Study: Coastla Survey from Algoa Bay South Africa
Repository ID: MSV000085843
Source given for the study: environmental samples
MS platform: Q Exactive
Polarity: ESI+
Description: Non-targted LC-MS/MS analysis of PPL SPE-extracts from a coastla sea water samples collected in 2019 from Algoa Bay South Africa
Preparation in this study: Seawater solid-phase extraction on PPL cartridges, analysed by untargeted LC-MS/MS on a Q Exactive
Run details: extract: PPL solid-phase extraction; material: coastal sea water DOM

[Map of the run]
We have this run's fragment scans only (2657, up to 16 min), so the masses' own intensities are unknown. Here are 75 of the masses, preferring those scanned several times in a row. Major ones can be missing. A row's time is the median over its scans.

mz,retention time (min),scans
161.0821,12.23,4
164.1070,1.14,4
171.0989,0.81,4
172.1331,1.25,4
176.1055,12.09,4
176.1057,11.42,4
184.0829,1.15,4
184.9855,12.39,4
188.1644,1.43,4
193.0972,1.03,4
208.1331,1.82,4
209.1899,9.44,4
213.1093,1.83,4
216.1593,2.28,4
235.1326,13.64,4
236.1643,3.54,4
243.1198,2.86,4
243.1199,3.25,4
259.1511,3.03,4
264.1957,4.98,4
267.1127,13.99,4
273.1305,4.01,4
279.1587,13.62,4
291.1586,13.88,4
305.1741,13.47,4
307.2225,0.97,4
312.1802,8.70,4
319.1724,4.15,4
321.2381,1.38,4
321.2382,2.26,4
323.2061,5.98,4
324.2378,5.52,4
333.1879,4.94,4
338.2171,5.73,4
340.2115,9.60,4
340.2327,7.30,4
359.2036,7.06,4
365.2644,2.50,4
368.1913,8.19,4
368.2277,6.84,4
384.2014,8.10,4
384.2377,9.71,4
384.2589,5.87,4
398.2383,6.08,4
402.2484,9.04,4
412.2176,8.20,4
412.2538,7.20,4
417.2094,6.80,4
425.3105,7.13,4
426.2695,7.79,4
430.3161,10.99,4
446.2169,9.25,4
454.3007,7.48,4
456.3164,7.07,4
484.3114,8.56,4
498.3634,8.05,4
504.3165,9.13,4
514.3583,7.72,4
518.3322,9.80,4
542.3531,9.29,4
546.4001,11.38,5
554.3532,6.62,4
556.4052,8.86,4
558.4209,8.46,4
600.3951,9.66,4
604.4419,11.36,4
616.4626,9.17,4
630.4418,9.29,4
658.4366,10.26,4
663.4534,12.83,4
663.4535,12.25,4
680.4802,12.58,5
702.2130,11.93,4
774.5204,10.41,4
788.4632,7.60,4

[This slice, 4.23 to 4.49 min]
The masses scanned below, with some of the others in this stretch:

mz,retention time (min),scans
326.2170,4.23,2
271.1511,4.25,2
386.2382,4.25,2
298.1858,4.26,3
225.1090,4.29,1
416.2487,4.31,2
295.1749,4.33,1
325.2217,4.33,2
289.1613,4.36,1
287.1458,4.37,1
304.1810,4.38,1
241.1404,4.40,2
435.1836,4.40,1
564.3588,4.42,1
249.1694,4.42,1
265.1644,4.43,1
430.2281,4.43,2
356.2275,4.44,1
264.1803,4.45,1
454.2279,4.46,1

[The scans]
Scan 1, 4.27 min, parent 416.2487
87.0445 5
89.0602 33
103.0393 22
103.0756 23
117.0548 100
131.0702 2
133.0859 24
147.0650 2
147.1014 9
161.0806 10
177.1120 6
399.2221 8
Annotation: [M+NH4]+ of C17H34O10; best candidate, uncertain: COC(=O)COCCOCCOCCOCCOCCOCCOCCO. Class: Carboxylic acids and derivatives.
Possible structures for C17H34O10 [M+NH4]+ (probability):
0.69 COC(=O)COCCOCCOCCOCCOCCOCCOCCO
0.04 O=C(O)CCOCCOCCOCCOCCOCCOCCOCCO
0.27 none of these
Assigned peaks:
m/z 87.0445 C4H7O2+
m/z 89.0602 C4H9O2+
m/z 103.0393 C4H7O3+
m/z 103.0756 C5H11O2+
m/z 117.0548 C5H9O3+
m/z 133.0859 C6H13O3+
m/z 147.1014 C7H15O3+
m/z 161.0806 C7H13O4+
m/z 177.1120 C8H17O4+
m/z 399.2221 C17H35O10+ (loss of NH3)

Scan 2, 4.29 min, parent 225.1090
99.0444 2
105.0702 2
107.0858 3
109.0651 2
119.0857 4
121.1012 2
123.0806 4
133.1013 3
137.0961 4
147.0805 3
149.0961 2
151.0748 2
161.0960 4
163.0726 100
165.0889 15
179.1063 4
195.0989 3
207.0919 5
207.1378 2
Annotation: Tentative composition C10H18NaO4+. This spectrum alone may not be enough to confirm it.
Assigned peaks:
m/z 123.0806 C8H11O+
m/z 163.0726 C8H12NaO2+ (loss of C2H6O2)
m/z 165.0889 C8H14NaO2+ (loss of C2H4O2)

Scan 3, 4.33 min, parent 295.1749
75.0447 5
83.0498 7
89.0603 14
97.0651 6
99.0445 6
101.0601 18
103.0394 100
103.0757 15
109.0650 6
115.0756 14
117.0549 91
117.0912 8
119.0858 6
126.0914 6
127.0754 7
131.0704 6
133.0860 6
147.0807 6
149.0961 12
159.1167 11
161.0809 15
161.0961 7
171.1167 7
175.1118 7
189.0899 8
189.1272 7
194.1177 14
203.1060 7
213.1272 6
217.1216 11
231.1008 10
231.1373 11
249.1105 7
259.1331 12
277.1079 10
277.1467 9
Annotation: C13H27O7+; most likely C13H26O7 as [M+H]+. No structure assigned.
Assigned peaks:
m/z 75.0447 C3H7O2+
m/z 83.0498 C5H7O+
m/z 89.0603 C4H9O2+
m/z 97.0651 C6H9O+
m/z 99.0445 C5H7O2+
m/z 101.0601 C5H9O2+ (loss of C8H18O5)
m/z 103.0394 C4H7O3+ (loss of C9H20O4)
m/z 103.0757 C5H11O2+ (loss of C8H16O5)
m/z 109.0650 C7H9O+
m/z 115.0756 C6H11O2+ (loss of C7H16O5)
m/z 117.0549 C5H9O3+ (loss of C8H18O4)
m/z 117.0912 C6H13O2+ (loss of C7H14O5)
m/z 119.0858 C9H11+
m/z 127.0754 C7H11O2+
m/z 131.0704 C6H11O3+ (loss of C7H16O4)
m/z 133.0860 C6H13O3+ (loss of C7H14O4)
m/z 147.0807 C10H11O+
m/z 149.0961 C10H13O+
m/z 159.1167 C12H15+
m/z 161.0809 C7H13O4+ (loss of C6H14O3)
m/z 161.0961 C11H13O+
m/z 175.1118 C12H15O+

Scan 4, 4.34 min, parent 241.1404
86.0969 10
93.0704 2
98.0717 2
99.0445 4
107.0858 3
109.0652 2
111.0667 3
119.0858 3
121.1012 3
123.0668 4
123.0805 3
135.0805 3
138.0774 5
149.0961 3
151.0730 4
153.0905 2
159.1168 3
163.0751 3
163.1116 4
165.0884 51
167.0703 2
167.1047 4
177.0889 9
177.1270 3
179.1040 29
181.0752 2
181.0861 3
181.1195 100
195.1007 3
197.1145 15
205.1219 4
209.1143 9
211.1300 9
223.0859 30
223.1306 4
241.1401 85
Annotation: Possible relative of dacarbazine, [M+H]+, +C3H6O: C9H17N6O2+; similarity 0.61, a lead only. Mass differences fit C2H4O2 to 181.1195.

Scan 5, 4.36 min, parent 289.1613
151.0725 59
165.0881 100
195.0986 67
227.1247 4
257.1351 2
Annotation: [M+H]+ of C10H20N6O4; best candidate, uncertain: COCN(CO)c1nc(N)nc(N(COC)COC)n1. Class: Organooxygen compounds.
Possible structures for C10H20N6O4 [M+H]+ (probability):
0.50 COCN(CO)c1nc(N)nc(N(COC)COC)n1
0.13 COCNc1nc(NCOC)nc(N(CO)COC)n1
0.37 none of these
Assigned peaks:
m/z 165.0881 C5H13N2O4+ (loss of C5H8N4)
m/z 195.0986 C7H11N6O+
m/z 227.1247 C8H15N6O2+ (loss of C2H6O2)

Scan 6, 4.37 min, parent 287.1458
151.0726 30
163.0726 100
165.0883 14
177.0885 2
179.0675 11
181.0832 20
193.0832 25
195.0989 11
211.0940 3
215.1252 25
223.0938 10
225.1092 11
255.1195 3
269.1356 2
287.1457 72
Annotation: C12H24NaO6+; most likely C12H24O6 as [M+Na]+. No structure assigned. This ion alone may not settle the call.
Assigned peaks:
m/z 151.0726 C7H12NaO2+ (loss of C5H12O4)
m/z 165.0883 C8H14NaO2+ (loss of C4H10O4)
m/z 181.0832 C8H14NaO3+ (loss of C4H10O3)
m/z 195.0989 C9H16NaO3+ (loss of C3H8O3)
m/z 215.1252 C9H20NaO4+ (loss of C3H4O2)
m/z 225.1092 C10H18NaO4+ (loss of C2H6O2)
m/z 287.1457 precursor

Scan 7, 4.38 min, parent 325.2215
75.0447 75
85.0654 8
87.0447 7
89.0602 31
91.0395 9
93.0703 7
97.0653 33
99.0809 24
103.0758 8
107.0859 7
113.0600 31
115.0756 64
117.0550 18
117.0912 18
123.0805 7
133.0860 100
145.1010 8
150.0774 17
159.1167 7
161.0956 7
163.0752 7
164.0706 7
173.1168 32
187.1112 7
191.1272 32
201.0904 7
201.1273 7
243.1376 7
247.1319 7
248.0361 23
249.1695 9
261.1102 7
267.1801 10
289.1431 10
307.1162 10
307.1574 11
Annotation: C15H33O7+; most likely C15H32O7 as [M+H]+. No structure assigned.
Assigned peaks:
m/z 75.0447 C3H7O2+
m/z 85.0654 C5H9O+
m/z 87.0447 C4H7O2+
m/z 89.0602 C4H9O2+
m/z 91.0395 C3H7O3+
m/z 93.0703 C7H9+
m/z 97.0653 C6H9O+
m/z 99.0809 C6H11O+
m/z 103.0758 C5H11O2+
m/z 107.0859 C8H11+
m/z 113.0600 C6H9O2+
m/z 115.0756 C6H11O2+
m/z 117.0550 C5H9O3+
m/z 117.0912 C6H13O2+
m/z 123.0805 C8H11O+
m/z 133.0860 C6H13O3+ (loss of C9H20O4)
m/z 145.1010 C11H13+
m/z 159.1167 C12H15+
m/z 161.0956 C11H13O+
m/z 163.0752 C10H11O2+
m/z 173.1168 C9H17O3+
m/z 191.1272 C9H19O4+ (loss of C6H14O3)
m/z 249.1695 C12H25O5+ (loss of C3H8O2)
m/z 267.1801 C12H27O6+ (loss of C3H6O)

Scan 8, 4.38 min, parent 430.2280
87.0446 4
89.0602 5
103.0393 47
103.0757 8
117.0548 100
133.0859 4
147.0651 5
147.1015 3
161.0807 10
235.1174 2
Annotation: [M+NH4]+ of C17H32O11, probably COC(=O)COCCOCCOCCOCCOCCOCCOCC(=O)O.
Possible structures for C17H32O11 [M+NH4]+ (probability):
0.74 COC(=O)COCCOCCOCCOCCOCCOCCOCC(=O)O
0.26 none of these
Assigned peaks:
m/z 87.0446 C4H7O2+
m/z 89.0602 C4H9O2+
m/z 103.0393 C4H7O3+
m/z 103.0757 C5H11O2+
m/z 117.0548 C5H9O3+ (piece *CCOCC(=O)OC)
m/z 147.0651 C6H11O4+
m/z 161.0807 C7H13O4+ (piece *CCOCCOCC(=O)OC)

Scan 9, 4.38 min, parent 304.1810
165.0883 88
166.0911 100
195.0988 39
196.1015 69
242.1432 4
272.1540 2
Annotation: Tentative composition C11H23N6O4+. What was isolated is the M+1 isotope of that ion.

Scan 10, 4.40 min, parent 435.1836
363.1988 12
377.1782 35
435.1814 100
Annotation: Appears at about the same time as scan 8, and the two masses fit one molecule, C17H32O11, as [M+NH4]+ there and [M+Na]+ here. [M+Na]+ of C17H32O11; best candidate, uncertain: COC(=O)COCCOCCOCCOCCOCCOCCOCC(=O)O. Class: Carboxylic acids and derivatives. This ion alone may not settle the call.
Assigned peaks:
m/z 363.1988 C15H32NaO8+ (loss of C2O3)
m/z 377.1782 C15H30NaO9+ (loss of C2H2O2)
m/z 435.1814 precursor

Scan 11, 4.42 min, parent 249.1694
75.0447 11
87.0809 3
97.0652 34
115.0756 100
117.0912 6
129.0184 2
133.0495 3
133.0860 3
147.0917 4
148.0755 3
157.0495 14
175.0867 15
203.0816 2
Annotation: C12H25O5+; most likely C12H24O5 as [M+H]+. No structure assigned.
Assigned peaks:
m/z 75.0447 C3H7O2+ (loss of C9H18O3)
m/z 97.0652 C6H9O+
m/z 115.0756 C6H11O2+ (loss of C6H14O3)
m/z 117.0912 C6H13O2+ (loss of C6H12O3)

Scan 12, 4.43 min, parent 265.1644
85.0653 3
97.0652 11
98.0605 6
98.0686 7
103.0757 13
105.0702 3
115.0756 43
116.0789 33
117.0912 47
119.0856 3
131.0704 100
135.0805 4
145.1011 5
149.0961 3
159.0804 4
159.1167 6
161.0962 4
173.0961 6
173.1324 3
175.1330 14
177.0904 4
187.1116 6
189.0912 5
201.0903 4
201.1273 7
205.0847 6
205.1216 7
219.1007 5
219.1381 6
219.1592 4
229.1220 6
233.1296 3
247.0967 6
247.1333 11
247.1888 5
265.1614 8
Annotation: Appears at about the same time as scan 6, and the two masses fit one molecule, C12H24O6, as [M+Na]+ there and [M+H]+ here. That would make the ion C12H25O6+.
Assigned peaks:
m/z 97.0652 C6H9O+
m/z 103.0757 C5H11O2+ (loss of C7H14O4)
m/z 115.0756 C6H11O2+ (loss of C6H14O4)
m/z 117.0912 C6H13O2+ (loss of C6H12O4)
m/z 131.0704 C6H11O3+ (loss of C6H14O3)
m/z 145.1011 C11H13+
m/z 175.1330 C9H19O3+ (loss of C3H6O3)

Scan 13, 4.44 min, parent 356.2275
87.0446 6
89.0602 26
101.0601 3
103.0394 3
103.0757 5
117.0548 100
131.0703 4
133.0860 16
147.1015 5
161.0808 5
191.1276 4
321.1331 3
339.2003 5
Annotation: C15H34NO8+; most likely C15H30O8 as [M+NH4]+. No structure assigned.
Possible structures for C15H30O8 [M+NH4]+ (probability):
0.18 CCOCCOCCOCCOCCOCCOCC(=O)OC
0.09 COCCOCCOCCOCCOCCOCCC(=O)OC
0.03 CCOC(=O)COCCOCCOCCOCCOCCOC
0.70 none of these
Assigned peaks:
m/z 87.0446 C4H7O2+
m/z 89.0602 C4H9O2+
m/z 103.0757 C5H11O2+
m/z 117.0548 C5H9O3+
m/z 133.0860 C6H13O3+
m/z 147.1015 C7H15O3+
m/z 161.0808 C7H13O4+
m/z 191.1276 C9H19O4+ (loss of C6H15NO4)

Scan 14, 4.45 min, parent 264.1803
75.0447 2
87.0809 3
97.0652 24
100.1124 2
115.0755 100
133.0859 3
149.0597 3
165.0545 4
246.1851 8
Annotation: C12H26NO5+; most likely C12H22O5 as [M+NH4]+. No structure assigned.
Assigned peaks:
m/z 97.0652 C6H9O+
m/z 115.0755 C6H11O2+ (loss of C6H15NO3)

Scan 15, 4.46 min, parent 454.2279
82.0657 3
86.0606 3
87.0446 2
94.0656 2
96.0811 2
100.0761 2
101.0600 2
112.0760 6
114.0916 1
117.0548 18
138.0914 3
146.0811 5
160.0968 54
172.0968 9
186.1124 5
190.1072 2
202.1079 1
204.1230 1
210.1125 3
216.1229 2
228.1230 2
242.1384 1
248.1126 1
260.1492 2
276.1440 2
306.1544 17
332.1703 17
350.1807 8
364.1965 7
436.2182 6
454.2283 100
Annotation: The ion is C19H36NO11+. Class: Carboxylic acids and derivatives.
Assigned peaks:
m/z 82.0657 C5H8N+
m/z 86.0606 C4H8NO+
m/z 112.0760 C6H10NO+
m/z 117.0548 C5H9O3+
m/z 138.0914 C8H12NO+
m/z 146.0811 C6H12NO3+
m/z 160.0968 C7H14NO3+
m/z 172.0968 C8H14NO3+
m/z 186.1124 C9H16NO3+
m/z 210.1125 C11H16NO3+
m/z 306.1544 C13H24NO7+ (loss of C6H12O4)
m/z 332.1703 C15H26NO7+ (loss of C4H10O4)
m/z 350.1807 C15H28NO8+ (loss of C4H8O3)
m/z 364.1965 C16H30NO8+ (loss of C3H6O3)
m/z 436.2182 C19H34NO10+ (loss of H2O)
m/z 454.2283 precursor

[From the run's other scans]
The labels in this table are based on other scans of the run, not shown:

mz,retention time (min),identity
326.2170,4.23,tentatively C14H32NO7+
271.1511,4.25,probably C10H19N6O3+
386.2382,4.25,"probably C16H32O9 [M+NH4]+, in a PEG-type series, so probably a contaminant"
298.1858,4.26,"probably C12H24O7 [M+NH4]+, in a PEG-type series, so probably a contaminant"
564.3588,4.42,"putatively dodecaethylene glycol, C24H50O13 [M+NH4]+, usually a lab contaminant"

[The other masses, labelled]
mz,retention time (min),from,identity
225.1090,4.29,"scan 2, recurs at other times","tentatively C10H18NaO4+ (perhaps background, or a peak's tail)"
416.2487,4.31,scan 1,"tentatively COC(=O)COCCOCCOCCOCCOCCOCCOCCO, C17H34O10 [M+NH4]+, usually a lab contaminant"
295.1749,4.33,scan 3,probably C13H26O7 [M+H]+
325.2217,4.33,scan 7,probably C15H32O7 [M+H]+
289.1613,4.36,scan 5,"tentatively COCN(CO)c1nc(N)nc(N(COC)COC)n1, C10H20N6O4 [M+H]+, usually a lab contaminant"
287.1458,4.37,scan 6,probably C12H24O6 [M+Na]+
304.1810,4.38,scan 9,perhaps an isotope peak of C11H23N6O4+
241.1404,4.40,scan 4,unlabelled
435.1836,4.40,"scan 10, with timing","probably [M+Na]+ of the molecule that gives 430.2281 (likely COC(=O)COCCOCCOCCOCCOCCOCCOCC(=O)O), usually a lab contaminant"
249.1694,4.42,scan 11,probably C12H24O5 [M+H]+
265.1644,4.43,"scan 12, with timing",probably [M+H]+ of the molecule that gives 287.1458 (C12H24O6)
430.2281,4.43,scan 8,"likely COC(=O)COCCOCCOCCOCCOCCOCCOCC(=O)O, C17H32O11 [M+NH4]+, usually a lab contaminant"
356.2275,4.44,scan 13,"probably C15H30O8 [M+NH4]+, in a PEG-type series, so probably a contaminant"
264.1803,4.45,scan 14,probably C12H22O5 [M+NH4]+
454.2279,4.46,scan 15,C19H36NO11+

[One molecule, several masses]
- At 4.37 min, 2 masses probably come from one molecule, C12H24O6: 287.1458 [M+Na]+ and 265.1644 [M+H]+.
- At 4.43 min, 2 masses probably come from one molecule, likely COC(=O)COCCOCCOCCOCCOCCOCCOCC(=O)O (C17H32O11), usually a lab contaminant: 430.2281 [M+NH4]+ and 435.1836 [M+Na]+.